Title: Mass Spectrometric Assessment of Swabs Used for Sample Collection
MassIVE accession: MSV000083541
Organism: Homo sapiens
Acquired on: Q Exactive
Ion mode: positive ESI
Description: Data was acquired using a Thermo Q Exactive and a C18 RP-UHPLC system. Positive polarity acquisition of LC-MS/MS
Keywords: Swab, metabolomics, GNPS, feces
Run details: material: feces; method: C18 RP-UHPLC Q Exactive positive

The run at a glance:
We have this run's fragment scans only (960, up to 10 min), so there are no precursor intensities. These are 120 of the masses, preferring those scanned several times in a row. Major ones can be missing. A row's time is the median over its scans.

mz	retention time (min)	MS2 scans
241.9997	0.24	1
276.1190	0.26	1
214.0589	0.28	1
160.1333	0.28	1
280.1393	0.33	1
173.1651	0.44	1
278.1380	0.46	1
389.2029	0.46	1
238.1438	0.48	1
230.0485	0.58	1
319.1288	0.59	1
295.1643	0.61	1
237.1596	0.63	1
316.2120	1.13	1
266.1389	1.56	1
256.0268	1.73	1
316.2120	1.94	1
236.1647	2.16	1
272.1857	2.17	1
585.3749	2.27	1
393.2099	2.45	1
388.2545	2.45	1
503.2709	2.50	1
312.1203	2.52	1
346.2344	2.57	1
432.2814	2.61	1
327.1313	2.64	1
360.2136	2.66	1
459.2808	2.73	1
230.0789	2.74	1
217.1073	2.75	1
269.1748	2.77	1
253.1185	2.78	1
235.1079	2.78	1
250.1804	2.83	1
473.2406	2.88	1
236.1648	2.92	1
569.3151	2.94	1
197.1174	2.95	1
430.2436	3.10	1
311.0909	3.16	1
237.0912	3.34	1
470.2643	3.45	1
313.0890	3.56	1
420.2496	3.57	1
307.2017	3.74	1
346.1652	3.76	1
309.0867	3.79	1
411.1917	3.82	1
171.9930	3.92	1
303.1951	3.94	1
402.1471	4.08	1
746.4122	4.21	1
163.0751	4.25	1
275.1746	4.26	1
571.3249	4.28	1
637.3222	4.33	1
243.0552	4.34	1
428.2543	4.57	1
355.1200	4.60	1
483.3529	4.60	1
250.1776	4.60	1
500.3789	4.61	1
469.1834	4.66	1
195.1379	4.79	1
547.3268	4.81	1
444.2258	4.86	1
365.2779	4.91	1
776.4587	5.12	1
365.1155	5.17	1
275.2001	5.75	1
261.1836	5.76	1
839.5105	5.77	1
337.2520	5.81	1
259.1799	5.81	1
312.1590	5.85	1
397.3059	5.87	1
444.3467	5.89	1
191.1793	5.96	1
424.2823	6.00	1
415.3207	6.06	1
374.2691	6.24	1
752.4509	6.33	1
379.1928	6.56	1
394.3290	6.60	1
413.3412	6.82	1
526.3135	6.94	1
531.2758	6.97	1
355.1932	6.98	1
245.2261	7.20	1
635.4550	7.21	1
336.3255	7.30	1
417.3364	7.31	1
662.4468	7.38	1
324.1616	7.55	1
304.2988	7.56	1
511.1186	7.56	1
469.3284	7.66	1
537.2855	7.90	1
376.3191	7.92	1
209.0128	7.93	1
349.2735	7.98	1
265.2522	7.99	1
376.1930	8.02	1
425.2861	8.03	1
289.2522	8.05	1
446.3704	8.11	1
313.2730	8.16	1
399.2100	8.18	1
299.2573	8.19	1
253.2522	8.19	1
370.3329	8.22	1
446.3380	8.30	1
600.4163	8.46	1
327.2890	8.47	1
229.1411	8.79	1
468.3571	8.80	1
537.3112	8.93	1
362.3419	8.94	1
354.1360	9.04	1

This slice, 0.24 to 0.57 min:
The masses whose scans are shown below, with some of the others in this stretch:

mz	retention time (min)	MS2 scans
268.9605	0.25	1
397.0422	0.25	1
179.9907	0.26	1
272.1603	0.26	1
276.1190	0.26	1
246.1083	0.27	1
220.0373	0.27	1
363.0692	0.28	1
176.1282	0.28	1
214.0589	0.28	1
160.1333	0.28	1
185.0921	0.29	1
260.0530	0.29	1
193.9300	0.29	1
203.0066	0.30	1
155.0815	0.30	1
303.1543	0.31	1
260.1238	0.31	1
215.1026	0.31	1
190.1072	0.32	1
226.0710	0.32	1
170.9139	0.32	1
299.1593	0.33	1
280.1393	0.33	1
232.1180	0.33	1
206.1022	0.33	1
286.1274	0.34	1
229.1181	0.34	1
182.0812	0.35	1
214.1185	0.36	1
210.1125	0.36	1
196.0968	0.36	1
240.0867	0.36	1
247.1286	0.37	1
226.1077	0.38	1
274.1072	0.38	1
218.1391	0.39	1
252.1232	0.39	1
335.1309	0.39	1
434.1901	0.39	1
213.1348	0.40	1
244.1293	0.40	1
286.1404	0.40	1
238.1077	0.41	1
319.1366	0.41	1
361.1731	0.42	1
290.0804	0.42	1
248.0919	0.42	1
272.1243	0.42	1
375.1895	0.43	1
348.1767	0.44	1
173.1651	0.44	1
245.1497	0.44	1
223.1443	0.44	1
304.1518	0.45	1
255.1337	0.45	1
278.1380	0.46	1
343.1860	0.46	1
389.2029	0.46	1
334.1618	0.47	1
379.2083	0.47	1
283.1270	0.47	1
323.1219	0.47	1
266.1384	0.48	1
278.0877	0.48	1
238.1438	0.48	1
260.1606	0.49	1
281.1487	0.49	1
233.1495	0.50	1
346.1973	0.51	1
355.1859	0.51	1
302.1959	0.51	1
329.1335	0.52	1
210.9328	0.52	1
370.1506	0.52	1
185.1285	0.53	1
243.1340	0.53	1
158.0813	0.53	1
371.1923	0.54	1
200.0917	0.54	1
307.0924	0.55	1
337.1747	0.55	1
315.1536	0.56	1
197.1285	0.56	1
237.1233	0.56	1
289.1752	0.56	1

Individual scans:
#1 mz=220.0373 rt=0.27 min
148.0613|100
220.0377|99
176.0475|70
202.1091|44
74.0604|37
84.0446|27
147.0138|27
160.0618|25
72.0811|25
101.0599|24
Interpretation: Ion formula probably C9H11KNO3+. This spectrum alone may not be enough to confirm it.

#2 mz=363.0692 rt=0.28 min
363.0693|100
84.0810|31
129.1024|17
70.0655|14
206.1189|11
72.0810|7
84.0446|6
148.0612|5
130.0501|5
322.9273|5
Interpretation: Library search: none. Tentative formulas, best first: C11H16N4O8P+ 0.12. Fragments with one fitting formula: 130.0501 C5H8NO3+, 84.0810 C5H10N+, 84.0446 C4H6NO+, 72.0810 C4H10N+, 70.0655 C4H8N+. Often a marker: 84.0810 (lysine or pipecolate immonium), 84.0446 (glutamate or glutamine fragment), 70.0655 (proline immonium); isomers are possible.

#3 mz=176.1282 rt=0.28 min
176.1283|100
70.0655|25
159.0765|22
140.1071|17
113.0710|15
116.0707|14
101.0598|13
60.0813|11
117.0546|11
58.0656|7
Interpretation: Likely formula C8H17NO3 ([M+H]+, ion C8H18NO3+).
Peak assignments: 58.0656: C3H8N+ (C5H10O3 lost); 60.0813: C3H10N+ (C5H8O3 lost); 70.0655: C4H8N+ (C4H10O3 lost); 101.0598: C5H9O2+ (C3H9NO lost); 116.0707: C5H10NO2+ (C3H8O lost); 117.0546: C5H9O3+ (C3H9N lost); 140.1071: C8H14NO+ (2 H2O lost); 176.1283: C8H18NO3+ (precursor)
Ranked candidates for C8H17NO3 [M+H]+: 5-(2-hydroxypropylamino)pentanoic acid, CC(O)CNCCCCC(=O)O (24%); 5-(3-hydroxypropylamino)pentanoic acid, O=C(O)CCCCNCCCO (4%); something else (72%)

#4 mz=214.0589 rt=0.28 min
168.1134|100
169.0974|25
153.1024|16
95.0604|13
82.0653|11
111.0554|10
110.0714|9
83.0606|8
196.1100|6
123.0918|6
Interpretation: Likely formula C6H13N3O3 ([M+K]+, ion C6H13KN3O3+). Some main peaks are unassigned, so the spectrum may be mixed.

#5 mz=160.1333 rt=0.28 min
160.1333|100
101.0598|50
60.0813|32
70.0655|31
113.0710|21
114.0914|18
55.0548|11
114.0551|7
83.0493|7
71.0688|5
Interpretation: Ion formula C8H18NO2+; adduct and structure open.
Peak assignments: 55.0548: C4H7+ (C4H11NO2 lost); 60.0813: C3H10N+ (C5H8O2 lost); 70.0655: C4H8N+ (C4H10O2 lost); 83.0493: C5H7O+; 101.0598: C5H9O2+ (C3H9N lost); 114.0914: C6H12NO+ (C2H6O lost); 160.1333: C8H18NO2+ (precursor)

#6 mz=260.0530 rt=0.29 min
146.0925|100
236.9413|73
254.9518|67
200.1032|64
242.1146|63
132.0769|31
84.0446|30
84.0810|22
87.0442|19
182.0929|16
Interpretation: Ion formula probably C11H11NNaO5+. Another ion of the same compound would help confirm this.

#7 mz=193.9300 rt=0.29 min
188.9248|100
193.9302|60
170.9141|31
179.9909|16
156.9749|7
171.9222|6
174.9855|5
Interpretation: Likely inorganic or metal-containing ion.

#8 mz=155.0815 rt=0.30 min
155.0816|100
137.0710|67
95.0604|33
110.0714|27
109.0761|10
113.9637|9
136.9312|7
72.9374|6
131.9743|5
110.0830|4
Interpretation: Likely formula C7H10N2O2 ([M+H]+, ion C7H11N2O2+).
Peak assignments: 95.0604: C5H7N2+ (C2H4O2 lost); 109.0761: C6H9N2+ (CH2O2 lost); 137.0710: C7H9N2O+ (H2O lost); 155.0816: C7H11N2O2+ (precursor)
Ranked candidates for C7H10N2O2 [M+H]+: 3-(1-methylimidazol-4-yl)propanoic acid, Cn1cnc(CCC(=O)O)c1 (13%); something else (87%)

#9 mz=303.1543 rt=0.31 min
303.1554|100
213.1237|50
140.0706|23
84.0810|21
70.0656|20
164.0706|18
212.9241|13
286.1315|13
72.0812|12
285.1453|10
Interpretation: Ion formula C13H23N2O6+; adduct and structure open.
Peak assignments: 70.0656: C4H8N+; 72.0812: C4H10N+; 84.0810: C5H10N+; 140.0706: C7H10NO2+ (C6H13NO4 lost); 164.0706: C9H10NO2+; 213.1237: C10H17N2O3+ (C3H6O3 lost); 285.1453: C13H21N2O5+ (H2O lost); 303.1554: C13H23N2O6+ (precursor)

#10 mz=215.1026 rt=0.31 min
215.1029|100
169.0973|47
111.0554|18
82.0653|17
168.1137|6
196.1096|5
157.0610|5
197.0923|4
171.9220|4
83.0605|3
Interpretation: Likely formula C9H14N2O4 ([M+H]+, ion C9H15N2O4+).
Peak assignments: 82.0653: C5H8N+ (C4H7NO4 lost); 83.0605: C4H7N2+ (C5H8O4 lost); 111.0554: C5H7N2O+ (C4H8O3 lost); 157.0610: C6H9N2O3+ (C3H6O lost); 169.0973: C8H13N2O2+ (CH2O2 lost); 197.0923: C9H13N2O3+ (H2O lost); 215.1029: C9H15N2O4+ (precursor)

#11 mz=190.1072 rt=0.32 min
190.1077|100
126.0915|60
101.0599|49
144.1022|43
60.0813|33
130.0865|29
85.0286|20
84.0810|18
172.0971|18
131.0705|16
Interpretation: Ion formula C8H16NO4+; adduct and structure open.
Peak assignments: 60.0813: C3H10N+ (C5H6O4 lost); 84.0810: C5H10N+ (C3H6O4 lost); 85.0286: C4H5O2+ (C4H11NO2 lost); 101.0599: C5H9O2+ (C3H7NO2 lost); 126.0915: C7H12NO+ (CH2O2 + H2O lost); 130.0865: C6H12NO2+ (C2H4O2 lost); 131.0705: C6H11O3+ (C2H5NO lost); 144.1022: C7H14NO2+ (CH2O2 lost); 172.0971: C8H14NO3+ (H2O lost); 190.1077: C8H16NO4+ (precursor)

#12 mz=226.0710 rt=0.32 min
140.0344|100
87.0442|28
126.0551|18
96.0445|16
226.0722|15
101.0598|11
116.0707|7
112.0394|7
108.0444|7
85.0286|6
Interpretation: Ion formula C10H12NO5+; adduct and structure open.
Peak assignments: 85.0286: C4H5O2+ (C6H7NO3 lost); 87.0442: C4H7O2+ (C6H5NO3 lost); 96.0445: C5H6NO+ (C5H6O4 lost); 101.0598: C5H9O2+ (C5H3NO3 lost); 108.0444: C6H6NO+ (C4H6O4 lost); 112.0394: C5H6NO2+ (C5H6O3 lost); 126.0551: C6H8NO2+ (C4H4O3 lost); 140.0344: C6H6NO3+ (C4H6O2 lost); 226.0722: C10H12NO5+ (precursor)

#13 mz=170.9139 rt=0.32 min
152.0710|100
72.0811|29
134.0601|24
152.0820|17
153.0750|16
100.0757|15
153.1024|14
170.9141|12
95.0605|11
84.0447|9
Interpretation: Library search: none. No confident formula.

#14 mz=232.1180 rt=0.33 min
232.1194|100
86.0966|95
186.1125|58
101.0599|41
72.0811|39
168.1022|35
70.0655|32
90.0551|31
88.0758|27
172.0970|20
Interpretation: Likely formula C10H17NO5 ([M+H]+, ion C10H18NO5+).
Peak assignments: 70.0655: C4H8N+ (C6H10O5 lost); 72.0811: C4H10N+ (C6H8O5 lost); 86.0966: C5H12N+ (C5H6O5 lost); 88.0758: C4H10NO+ (C6H8O4 lost); 90.0551: C3H8NO2+ (C7H10O3 lost); 101.0599: C5H9O2+ (C5H9NO3 lost); 168.1022: C9H14NO2+ (CH2O2 + H2O lost); 172.0970: C8H14NO3+ (C2H4O2 lost); 186.1125: C9H16NO3+ (CH2O2 lost); 232.1194: C10H18NO5+ (precursor)
Ranked candidates for C10H17NO5 [M+H]+: CC(C)C(NC(=O)CCCC(=O)O)C(=O)O (6%); aminoadipic-acid-C4:0, CCCC(=O)NC(CCCC(=O)O)C(=O)O (4%); CC(C)C(C(=O)O)N1CC(O)CC1C(=O)O (4%); something else (86%)

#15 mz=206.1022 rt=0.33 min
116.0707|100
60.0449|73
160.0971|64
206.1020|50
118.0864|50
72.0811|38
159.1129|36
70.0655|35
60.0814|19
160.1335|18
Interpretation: Likely formula C8H15NO5 ([M+H]+, ion C8H16NO5+).
Peak assignments: 60.0449: C2H6NO+ (C6H10O4 lost); 60.0814: C3H10N+ (C5H6O5 lost); 70.0655: C4H8N+ (C4H8O5 lost); 72.0811: C4H10N+ (C4H6O5 lost); 116.0707: C5H10NO2+ (C3H6O3 lost); 118.0864: C5H12NO2+ (C3H4O3 lost); 160.0971: C7H14NO3+ (CH2O2 lost); 206.1020: C8H16NO5+ (precursor)

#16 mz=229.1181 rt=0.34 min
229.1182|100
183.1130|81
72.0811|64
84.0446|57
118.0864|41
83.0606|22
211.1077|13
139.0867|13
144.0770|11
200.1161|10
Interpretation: Ion formula C10H17N2O4+; adduct and structure open.
Peak assignments: 72.0811: C4H10N+ (C6H7NO4 lost); 83.0606: C4H7N2+ (C6H10O4 lost); 84.0446: C4H6NO+ (C6H11NO3 lost); 118.0864: C5H12NO2+ (C5H5NO2 lost); 139.0867: C7H11N2O+ (C3H6O3 lost); 183.1130: C9H15N2O2+ (CH2O2 lost); 211.1077: C10H15N2O3+ (H2O lost); 229.1182: C10H17N2O4+ (precursor)
Ranked candidates for C10H16N2O4 [M+H]+: Pyroglutamylvaline, CC(C)C(NC(=O)C1CCC(=O)N1)C(=O)O (18%); 3-(3,6-dioxo-5-propan-2-ylpiperazin-2-yl)propanoic acid, CC(C)C1NC(=O)C(CCC(=O)O)NC1=O (3%); something else (79%)

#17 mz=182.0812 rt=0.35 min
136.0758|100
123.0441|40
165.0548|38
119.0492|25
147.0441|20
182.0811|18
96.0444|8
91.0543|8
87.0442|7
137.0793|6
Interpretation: Neutral formula C9H11NO3 ([M+H]+); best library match Tyrosine, SMILES NC(Cc1ccc(O)cc1)C(=O)O. A positional isomer or stereoisomer could give the same spectrum.
Peak assignments: 91.0543: C7H7+ (C2H5NO3 lost); 119.0492: C8H7O+ (CH5NO2 lost); 123.0441: C7H7O2+ (C2H5NO lost); 136.0758: C8H10NO+ (CH2O2 lost); 147.0441: C9H7O2+ (H2O + NH3 lost); 165.0548: C9H9O3+ (NH3 lost); 182.0811: C9H12NO3+ (precursor)

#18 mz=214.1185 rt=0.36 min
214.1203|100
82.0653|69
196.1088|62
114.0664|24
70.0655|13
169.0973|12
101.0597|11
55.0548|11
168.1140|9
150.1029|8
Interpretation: Ion formula C9H16N3O3+; adduct and structure open.
Peak assignments: 55.0548: C4H7+ (C5H9N3O3 lost); 70.0655: C4H8N+ (C5H8N2O3 lost); 82.0653: C5H8N+ (C4H8N2O3 lost); 101.0597: C5H9O2+ (C4H7N3O lost); 114.0664: C4H8N3O+ (C5H8O2 lost); 150.1029: C8H12N3+ (CH2O2 + H2O lost); 168.1140: C8H14N3O+ (CH2O2 lost); 169.0973: C8H13N2O2+ (CH3NO lost); 196.1088: C9H14N3O2+ (H2O lost); 214.1203: C9H16N3O3+ (precursor)

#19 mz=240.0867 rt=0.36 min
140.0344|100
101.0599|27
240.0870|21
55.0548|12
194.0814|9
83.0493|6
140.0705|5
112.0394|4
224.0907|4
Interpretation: Likely formula C11H13NO5 ([M+H]+, ion C11H14NO5+).
Peak assignments: 55.0548: C4H7+ (C7H7NO5 lost); 83.0493: C5H7O+ (C6H7NO4 lost); 101.0599: C5H9O2+ (C6H5NO3 lost); 112.0394: C5H6NO2+ (C6H8O3 lost); 140.0344: C6H6NO3+ (C5H8O2 lost); 140.0705: C7H10NO2+ (C4H4O3 lost); 194.0814: C10H12NO3+ (CH2O2 lost); 240.0870: C11H14NO5+ (precursor)

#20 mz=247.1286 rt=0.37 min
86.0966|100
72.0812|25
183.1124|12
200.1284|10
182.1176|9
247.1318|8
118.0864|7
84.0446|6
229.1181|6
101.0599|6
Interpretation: [M+H]+ of C10H18N2O5; a weak lead is aspartylleucine, CC(C)CC(NC(=O)C(N)CC(=O)O)C(=O)O or something close to it.
Peak assignments: 72.0812: C4H10N+ (C6H9NO5 lost); 84.0446: C4H6NO+ (C6H13NO4 lost); 86.0966: C5H12N+ (C5H7NO5 lost); 101.0599: C5H9O2+ (C5H10N2O3 lost); 118.0864: C5H12NO2+ (C5H7NO3 lost); 183.1124: C9H15N2O2+ (CH2O2 + H2O lost); 229.1181: C10H17N2O4+ (H2O lost); 247.1318: C10H19N2O5+ (precursor)

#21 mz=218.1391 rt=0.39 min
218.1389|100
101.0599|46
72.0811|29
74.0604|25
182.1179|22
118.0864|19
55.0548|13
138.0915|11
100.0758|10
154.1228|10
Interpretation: Ion formula C10H20NO4+; adduct and structure open.
Peak assignments: 55.0548: C4H7+ (C6H13NO4 lost); 72.0811: C4H10N+ (C6H10O4 lost); 74.0604: C3H8NO+ (C7H12O3 lost); 100.0758: C5H10NO+ (C5H10O3 lost); 101.0599: C5H9O2+ (C5H11NO2 lost); 118.0864: C5H12NO2+ (C5H8O2 lost); 138.0915: C8H12NO+; 154.1228: C9H16NO+ (CH2O2 + H2O lost); 182.1179: C10H16NO2+ (2 H2O lost); 218.1389: C10H20NO4+ (precursor)

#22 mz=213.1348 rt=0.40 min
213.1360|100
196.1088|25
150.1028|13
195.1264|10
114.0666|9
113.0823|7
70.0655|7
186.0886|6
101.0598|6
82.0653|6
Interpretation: Ion formula C9H17N4O2+; adduct and structure open.
Peak assignments: 70.0655: C4H8N+ (C5H9N3O2 lost); 82.0653: C5H8N+ (C4H9N3O2 lost); 101.0598: C5H9O2+ (C4H8N4 lost); 113.0823: C4H9N4+ (C5H8O2 lost); 114.0666: C4H8N3O+ (C5H9NO lost); 150.1028: C8H12N3+ (CH5NO2 lost); 196.1088: C9H14N3O2+ (NH3 lost); 213.1360: C9H17N4O2+ (precursor)

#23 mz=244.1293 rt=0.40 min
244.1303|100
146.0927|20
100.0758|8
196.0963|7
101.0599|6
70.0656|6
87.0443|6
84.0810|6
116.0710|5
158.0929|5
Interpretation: Likely formula C10H17N3O4 ([M+H]+, ion C10H18N3O4+).
Peak assignments: 70.0656: C4H8N+ (C6H10N2O4 lost); 84.0810: C5H10N+ (C5H8N2O4 lost); 87.0443: C4H7O2+ (C6H11N3O2 lost); 100.0758: C5H10NO+ (C5H8N2O3 lost); 101.0599: C5H9O2+ (C5H9N3O2 lost); 116.0710: C5H10NO2+ (C5H8N2O2 lost); 146.0927: C5H12N3O2+ (C5H6O2 lost); 158.0929: C6H12N3O2+ (C4H6O2 lost); 244.1303: C10H18N3O4+ (precursor)

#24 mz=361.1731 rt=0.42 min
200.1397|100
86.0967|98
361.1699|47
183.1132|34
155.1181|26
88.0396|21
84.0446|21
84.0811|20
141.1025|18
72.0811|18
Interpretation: Likely formula C14H24N4O7 ([M+H]+, ion C14H25N4O7+).
Peak assignments: 72.0811: C4H10N+; 84.0446: C4H6NO+; 84.0811: C5H10N+; 86.0967: C5H12N+; 88.0396: C3H6NO2+; 141.1025: C7H13N2O+; 155.1181: C8H15N2O+; 183.1132: C9H15N2O2+ (C5H10N2O5 lost); 200.1397: C9H18N3O2+ (C5H7NO5 lost); 361.1699: C14H25N4O7+ (precursor)

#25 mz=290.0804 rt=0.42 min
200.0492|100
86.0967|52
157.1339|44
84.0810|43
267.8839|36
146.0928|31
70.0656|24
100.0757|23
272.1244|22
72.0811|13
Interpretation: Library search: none. No confident formula. Fragments with one fitting formula: 86.0967 C5H12N+, 84.0810 C5H10N+, 72.0811 C4H10N+, 70.0656 C4H8N+. Often a marker: 86.0967 (leucine or isoleucine immonium), 84.0810 (lysine or pipecolate immonium), 70.0656 (proline immonium); isomers are possible.

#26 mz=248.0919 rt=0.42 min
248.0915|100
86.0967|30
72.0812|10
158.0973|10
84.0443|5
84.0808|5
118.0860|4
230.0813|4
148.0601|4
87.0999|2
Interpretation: Level 4: C13H14NO4+.
Peak assignments: 84.0443: C4H6NO+ (C9H8O3 lost); 84.0808: C5H10N+ (C8H4O4 lost); 148.0601: C5H10NO4+ (C8H4 lost); 158.0973: C11H12N+ (C2H2O4 lost); 230.0813: C13H12NO3+ (H2O lost); 248.0915: C13H14NO4+ (precursor)

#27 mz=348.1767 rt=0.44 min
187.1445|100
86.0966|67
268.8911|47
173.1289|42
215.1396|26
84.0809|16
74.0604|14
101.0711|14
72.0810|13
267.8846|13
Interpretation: Likely formula C14H25N3O7 ([M+H]+, ion C14H26N3O7+).
Peak assignments: 72.0810: C4H10N+; 74.0604: C3H8NO+; 84.0809: C5H10N+; 86.0966: C5H12N+; 101.0711: C4H9N2O+; 173.1289: C8H17N2O2+ (C6H9NO5 lost); 187.1445: C9H19N2O2+ (C5H7NO5 lost); 215.1396: C10H19N2O3+ (C4H7NO4 lost)

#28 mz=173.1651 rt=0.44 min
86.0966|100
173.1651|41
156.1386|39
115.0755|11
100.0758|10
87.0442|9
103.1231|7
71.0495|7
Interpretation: Likely formula C9H20N2O ([M+H]+, ion C9H21N2O+).
Peak assignments: 71.0495: C4H7O+ (C5H14N2 lost); 86.0966: C5H12N+ (C4H9NO lost); 100.0758: C5H10NO+ (C4H11N lost); 103.1231: C5H15N2+ (C4H6O lost); 156.1386: C9H18NO+ (NH3 lost); 173.1651: C9H21N2O+ (precursor)
Ranked candidates for C9H20N2O [M+H]+: N-(5-aminopentyl)butanamide, CCCC(=O)NCCCCCN (in silico) (11%); N-(5-aminopentyl)-2-methylpropanamide, CC(C)C(=O)NCCCCCN (5%); something else (84%)

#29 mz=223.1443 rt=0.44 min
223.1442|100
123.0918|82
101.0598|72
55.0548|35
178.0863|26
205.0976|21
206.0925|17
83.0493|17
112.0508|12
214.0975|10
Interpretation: Ion formula C12H19N2O2+; adduct and structure open.
Peak assignments: 55.0548: C4H7+ (C8H12N2O2 lost); 83.0493: C5H7O+ (C7H12N2O lost); 101.0598: C5H9O2+ (C7H10N2 lost); 123.0918: C7H11N2+ (C5H8O2 lost); 178.0863: C10H12NO2+ (C2H7N lost); 223.1442: C12H19N2O2+ (precursor)

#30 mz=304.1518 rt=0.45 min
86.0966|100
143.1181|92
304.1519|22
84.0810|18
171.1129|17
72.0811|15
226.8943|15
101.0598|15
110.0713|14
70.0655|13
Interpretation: Likely formula C12H21N3O6 ([M+H]+, ion C12H22N3O6+).
Peak assignments: 70.0655: C4H8N+; 72.0811: C4H10N+; 84.0810: C5H10N+; 86.0966: C5H12N+; 101.0598: C5H9O2+; 110.0713: C5H8N3+ (C7H14O6 lost); 143.1181: C7H15N2O+ (C5H7NO5 lost); 171.1129: C8H15N2O2+ (C4H7NO4 lost); 304.1519: C12H22N3O6+ (precursor)
Ranked candidates for C12H21N3O6 [M+H]+: Gly-Ile-Asp, CCC(C)C(NC(=O)CN)C(=O)NC(CC(=O)O)C(=O)O (10%); Gly-Leu-Asp, CC(C)CC(NC(=O)CN)C(=O)NC(CC(=O)O)C(=O)O (6%); something else (84%)

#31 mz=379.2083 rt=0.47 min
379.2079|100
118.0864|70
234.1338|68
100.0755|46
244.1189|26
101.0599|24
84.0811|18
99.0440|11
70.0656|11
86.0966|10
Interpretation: Likely formula C16H30N2O8 ([M+H]+, ion C16H31N2O8+).
Peak assignments: 70.0656: C4H8N+; 84.0811: C5H10N+; 86.0966: C5H12N+; 99.0440: C5H7O2+; 100.0755: C5H10NO+; 101.0599: C5H9O2+; 118.0864: C5H12NO2+; 234.1338: C10H20NO5+ (C6H11NO3 lost); 244.1189: C11H18NO5+ (C5H13NO3 lost); 379.2079: C16H31N2O8+ (precursor)

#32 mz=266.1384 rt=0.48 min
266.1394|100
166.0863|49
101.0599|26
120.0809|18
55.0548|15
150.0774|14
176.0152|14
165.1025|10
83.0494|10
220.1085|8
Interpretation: Ion formula C14H20NO4+; adduct and structure open.
Peak assignments: 55.0548: C4H7+; 83.0494: C5H7O+ (C9H13NO3 lost); 101.0599: C5H9O2+ (C9H11NO2 lost); 120.0809: C8H10N+ (C6H10O4 lost); 166.0863: C9H12NO2+ (C5H8O2 lost); 220.1085: C13H16O3+•; 266.1394: C14H20NO4+ (precursor)

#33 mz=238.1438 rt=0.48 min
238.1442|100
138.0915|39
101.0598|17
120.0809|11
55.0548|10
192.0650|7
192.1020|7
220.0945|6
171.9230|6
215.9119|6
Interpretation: Ion formula C13H20NO3+; adduct and structure open.
Peak assignments: 55.0548: C4H7+ (C9H13NO3 lost); 101.0598: C5H9O2+ (C8H11NO lost); 120.0809: C8H10N+ (C5H10O3 lost); 138.0915: C8H12NO+ (C5H8O2 lost); 192.1020: C11H14NO2+ (C2H6O lost); 238.1442: C13H20NO3+ (precursor)
Ranked candidates for C13H19NO3 [M+H]+: 7-Angelylretronecine, CC=C(C)C(=O)OC1CCN2CC=C(CO)C12 (38%); CC=C(C)C(=O)OCC1=CCN2CCC(O)C12 (7%); CC=C(C)C(=O)OCC1=CCN2CC(O)CC12 (6%); CC=C(C)C(=O)OC1CC2C(CO)=CCN2C1 (5%); something else (44%)

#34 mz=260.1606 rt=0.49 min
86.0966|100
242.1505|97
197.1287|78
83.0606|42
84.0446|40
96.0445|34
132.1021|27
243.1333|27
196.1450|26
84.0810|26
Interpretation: Likely formula C11H21N3O4 ([M+H]+, ion C11H22N3O4+).
Peak assignments: 83.0606: C4H7N2+ (C7H15NO4 lost); 84.0446: C4H6NO+ (C7H16N2O3 lost); 84.0810: C5H10N+ (C6H12N2O4 lost); 86.0966: C5H12N+ (C6H10N2O4 lost); 96.0445: C5H6NO+ (C6H16N2O3 lost); 132.1021: C6H14NO2+ (C5H8N2O2 lost); 196.1450: C10H18N3O+ (CH2O2 + H2O lost); 197.1287: C10H17N2O2+ (CH5NO2 lost); 242.1505: C11H20N3O3+ (H2O lost); 243.1333: C11H19N2O4+ (NH3 lost)
Ranked candidates for C11H21N3O4 [M+H]+: Gln-Ile, CCC(C)C(NC(=O)C(N)CCC(N)=O)C(=O)O (10%); Gln-Leu, CC(C)CC(NC(=O)C(N)CCC(N)=O)C(=O)O (6%); something else (84%)

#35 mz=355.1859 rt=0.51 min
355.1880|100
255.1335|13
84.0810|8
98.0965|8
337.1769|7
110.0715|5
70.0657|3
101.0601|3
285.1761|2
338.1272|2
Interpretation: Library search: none. Tentative formulas, best first: C17H27N2O6+ 0.90. Top candidate: [M+H]+ of C17H26N2O6. Assuming C17H27N2O6+: fragments: 337.1769 C17H25N2O5+, 255.1335 C12H19N2O4+, 101.0601 C5H9O2+, 98.0965 C6H12N+, 84.0810 C5H10N+, 70.0657 C4H8N+. Losses from the precursor: H2O to 337.1769.

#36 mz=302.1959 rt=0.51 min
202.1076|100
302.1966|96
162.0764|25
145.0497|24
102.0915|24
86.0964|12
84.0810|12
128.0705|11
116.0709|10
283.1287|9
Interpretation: [M+H]+ of C15H27NO5; best candidate, uncertain: CC1(C)CC(O)CC(C)(C)N1CCOC(=O)CCC(=O)O.
Peak assignments: 84.0810: C5H10N+; 86.0964: C5H12N+; 102.0915: C5H12NO+; 116.0709: C5H10NO2+ (C10H18O3 lost); 128.0705: C6H10NO2+ (C9H18O3 lost); 145.0497: C6H9O4+ (C9H19NO lost); 162.0764: C6H12NO4+ (C9H16O lost); 202.1076: C9H16NO4+ (C6H12O lost); 302.1966: C15H28NO5+ (precursor)
Ranked candidates for C15H27NO5 [M+H]+: CC1(C)CC(O)CC(C)(C)N1CCOC(=O)CCC(=O)O (70%); something else (30%)

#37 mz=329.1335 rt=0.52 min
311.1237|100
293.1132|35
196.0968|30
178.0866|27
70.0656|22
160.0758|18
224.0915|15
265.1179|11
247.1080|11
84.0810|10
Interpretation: Likely formula C14H20N2O7 ([M+H]+, ion C14H21N2O7+).
Peak assignments: 70.0656: C4H8N+; 84.0810: C5H10N+; 160.0758: C10H10NO+ (C4H11NO6 lost); 178.0866: C10H12NO2+ (C4H9NO5 lost); 196.0968: C10H14NO3+ (C4H7NO4 lost); 224.0915: C11H14NO4+ (C3H7NO3 lost); 247.1080: C13H15N2O3+; 265.1179: C13H17N2O4+ (CH2O2 + H2O lost); 293.1132: C14H17N2O5+ (2 H2O lost); 311.1237: C14H19N2O6+ (H2O lost)

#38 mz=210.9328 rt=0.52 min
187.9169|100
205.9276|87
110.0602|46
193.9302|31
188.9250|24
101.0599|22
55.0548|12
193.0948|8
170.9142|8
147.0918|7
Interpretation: Likely inorganic or metal-containing ion.

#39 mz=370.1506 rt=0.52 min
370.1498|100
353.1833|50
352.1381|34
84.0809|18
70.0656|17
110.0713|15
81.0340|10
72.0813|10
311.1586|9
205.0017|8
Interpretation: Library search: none. No confident formula. Fragments with one fitting formula: 110.0713 C5H8N3+, 84.0809 C5H10N+, 81.0340 C5H5O+, 72.0813 C4H10N+, 70.0656 C4H8N+. Often a marker: 110.0713 (histidine immonium), 84.0809 (lysine or pipecolate immonium), 70.0656 (proline immonium); isomers are possible.

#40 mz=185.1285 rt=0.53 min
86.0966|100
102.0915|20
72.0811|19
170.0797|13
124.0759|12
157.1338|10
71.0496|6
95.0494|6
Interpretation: Likely formula C9H16N2O2 ([M+H]+, ion C9H17N2O2+). Class: Carboxylic acids and derivatives.
Peak assignments: 71.0496: C4H7O+ (C5H10N2O lost); 72.0811: C4H10N+ (C5H7NO2 lost); 86.0966: C5H12N+ (C4H5NO2 lost); 95.0494: C6H7O+ (C3H10N2O lost); 102.0915: C5H12NO+ (C4H5NO lost); 124.0759: C7H10NO+ (C2H7NO lost); 157.1338: C8H17N2O+ (CO lost)

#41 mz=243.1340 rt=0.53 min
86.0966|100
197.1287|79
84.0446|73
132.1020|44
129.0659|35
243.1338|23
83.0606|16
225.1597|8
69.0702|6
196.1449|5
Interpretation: Comes out with scan 34, and together they fit one molecule, C11H21N3O4, as [M+H]+ there and [M+H-NH3]+ here. So this ion is probably C11H19N2O4+.
Peak assignments: 69.0702: C5H9+ (C6H10N2O4 lost); 84.0446: C4H6NO+ (C7H13NO3 lost); 86.0966: C5H12N+ (C6H7NO4 lost); 129.0659: C5H9N2O2+ (C6H10O2 lost); 132.1020: C6H14NO2+ (C5H5NO2 lost); 197.1287: C10H17N2O2+ (CH2O2 lost); 243.1338: C11H19N2O4+ (precursor)

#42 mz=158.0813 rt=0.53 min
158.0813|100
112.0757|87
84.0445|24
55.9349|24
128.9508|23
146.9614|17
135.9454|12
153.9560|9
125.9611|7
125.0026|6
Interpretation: Likely formula C7H11NO3 ([M+H]+, ion C7H12NO3+).
Peak assignments: 84.0445: C4H6NO+ (C3H6O2 lost); 112.0757: C6H10NO+ (CH2O2 lost); 158.0813: C7H12NO3+ (precursor)

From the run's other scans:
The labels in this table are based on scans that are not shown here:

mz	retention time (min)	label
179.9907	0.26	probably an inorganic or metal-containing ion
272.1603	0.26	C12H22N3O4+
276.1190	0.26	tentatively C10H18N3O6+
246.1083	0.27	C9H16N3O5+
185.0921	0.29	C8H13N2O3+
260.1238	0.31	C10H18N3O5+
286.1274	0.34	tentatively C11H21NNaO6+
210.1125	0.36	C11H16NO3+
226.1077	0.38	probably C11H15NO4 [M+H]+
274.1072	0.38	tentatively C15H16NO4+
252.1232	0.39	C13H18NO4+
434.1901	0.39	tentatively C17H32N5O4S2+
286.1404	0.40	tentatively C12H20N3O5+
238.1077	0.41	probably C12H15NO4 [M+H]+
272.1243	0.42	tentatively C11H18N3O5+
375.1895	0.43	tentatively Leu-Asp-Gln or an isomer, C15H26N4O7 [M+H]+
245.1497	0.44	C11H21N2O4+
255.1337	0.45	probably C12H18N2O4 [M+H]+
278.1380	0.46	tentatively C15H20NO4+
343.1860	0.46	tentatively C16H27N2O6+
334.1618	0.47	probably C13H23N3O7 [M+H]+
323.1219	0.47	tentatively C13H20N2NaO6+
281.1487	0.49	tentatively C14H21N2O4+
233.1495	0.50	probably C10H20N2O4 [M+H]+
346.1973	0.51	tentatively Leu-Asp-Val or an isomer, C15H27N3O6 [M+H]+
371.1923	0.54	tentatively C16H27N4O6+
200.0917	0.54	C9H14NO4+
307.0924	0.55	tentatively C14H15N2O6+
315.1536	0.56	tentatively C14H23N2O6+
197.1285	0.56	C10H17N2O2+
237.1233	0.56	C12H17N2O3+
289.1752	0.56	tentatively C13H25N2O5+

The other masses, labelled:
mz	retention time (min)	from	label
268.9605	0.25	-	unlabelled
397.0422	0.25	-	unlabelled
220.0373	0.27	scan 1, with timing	probably [M+K]+ of the molecule that gives 182.0812 (putatively Tyrosine)
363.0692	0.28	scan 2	unlabelled
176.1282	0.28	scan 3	probably C8H17NO3 [M+H]+
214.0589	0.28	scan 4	probably C6H13N3O3 [M+K]+ (the spectrum may be mixed)
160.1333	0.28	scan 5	C8H18NO2+
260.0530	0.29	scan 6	tentatively C11H11NNaO5+
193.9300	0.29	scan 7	probably an inorganic or metal-containing ion
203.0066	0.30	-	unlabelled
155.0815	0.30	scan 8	probably C7H10N2O2 [M+H]+
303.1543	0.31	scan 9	C13H23N2O6+
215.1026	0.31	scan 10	probably C9H14N2O4 [M+H]+
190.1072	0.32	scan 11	C8H16NO4+
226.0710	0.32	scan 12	C10H12NO5+
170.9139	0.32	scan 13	unlabelled
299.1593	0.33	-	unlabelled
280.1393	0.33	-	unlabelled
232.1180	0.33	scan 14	probably C10H17NO5 [M+H]+
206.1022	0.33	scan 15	probably C8H15NO5 [M+H]+
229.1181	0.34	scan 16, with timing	probably [M+H-H2O]+ of the molecule that gives 247.1286 (tentatively aspartylleucine or an isomer)
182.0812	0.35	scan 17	putatively Tyrosine, C9H11NO3 [M+H]+
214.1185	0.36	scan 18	C9H16N3O3+
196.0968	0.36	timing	probably [M+H-2H2O]+ of the molecule that gives 232.1180 (C10H17NO5)
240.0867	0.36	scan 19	probably C11H13NO5 [M+H]+
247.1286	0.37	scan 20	tentatively aspartylleucine or an isomer, C10H18N2O5 [M+H]+
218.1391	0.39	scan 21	C10H20NO4+
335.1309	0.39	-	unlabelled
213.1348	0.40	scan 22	C9H17N4O2+
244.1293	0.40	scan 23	probably C10H17N3O4 [M+H]+
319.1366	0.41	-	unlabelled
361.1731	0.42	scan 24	probably C14H24N4O7 [M+H]+
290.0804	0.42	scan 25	unlabelled
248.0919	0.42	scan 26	C13H14NO4+
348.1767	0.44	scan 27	probably C14H25N3O7 [M+H]+
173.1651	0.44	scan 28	probably C9H20N2O [M+H]+
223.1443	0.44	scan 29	C12H19N2O2+
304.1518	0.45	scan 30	probably C12H21N3O6 [M+H]+
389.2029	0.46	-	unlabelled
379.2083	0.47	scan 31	probably C16H30N2O8 [M+H]+
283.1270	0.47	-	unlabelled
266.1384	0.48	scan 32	C14H20NO4+
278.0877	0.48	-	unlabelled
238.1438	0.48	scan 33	C13H20NO3+
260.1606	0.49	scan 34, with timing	probably [M+NH4]+ of the molecule that gives 243.1340 (C11H18N2O4)
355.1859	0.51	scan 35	unlabelled
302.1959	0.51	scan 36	tentatively CC1(C)CC(O)CC(C)(C)N1CCOC(=O)CCC(=O)O, C15H27NO5 [M+H]+, usually a lab contaminant
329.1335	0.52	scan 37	probably C14H20N2O7 [M+H]+
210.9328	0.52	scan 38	probably an inorganic or metal-containing ion
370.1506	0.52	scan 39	unlabelled
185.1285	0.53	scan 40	probably C9H16N2O2 [M+H]+
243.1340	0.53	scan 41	probably C11H18N2O4 [M+H]+
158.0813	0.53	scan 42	probably C7H11NO3 [M+H]+
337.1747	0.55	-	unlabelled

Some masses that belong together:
- At 0.33 min, 2 masses probably come from one molecule, C10H17NO5: 232.1180 [M+H]+ and 196.0968 [M+H-2H2O]+.
- At 0.35 min, 2 masses probably come from one molecule, putatively Tyrosine (C9H11NO3): 182.0812 [M+H]+ and 220.0373 [M+K]+.
- At 0.37 min, 2 masses probably come from one molecule, tentatively aspartylleucine or an isomer (C10H18N2O5): 247.1286 [M+H]+ and 229.1181 [M+H-H2O]+.
- At 0.53 min, 2 masses probably come from one molecule, C11H18N2O4: 243.1340 [M+H]+ and 260.1606 [M+NH4]+.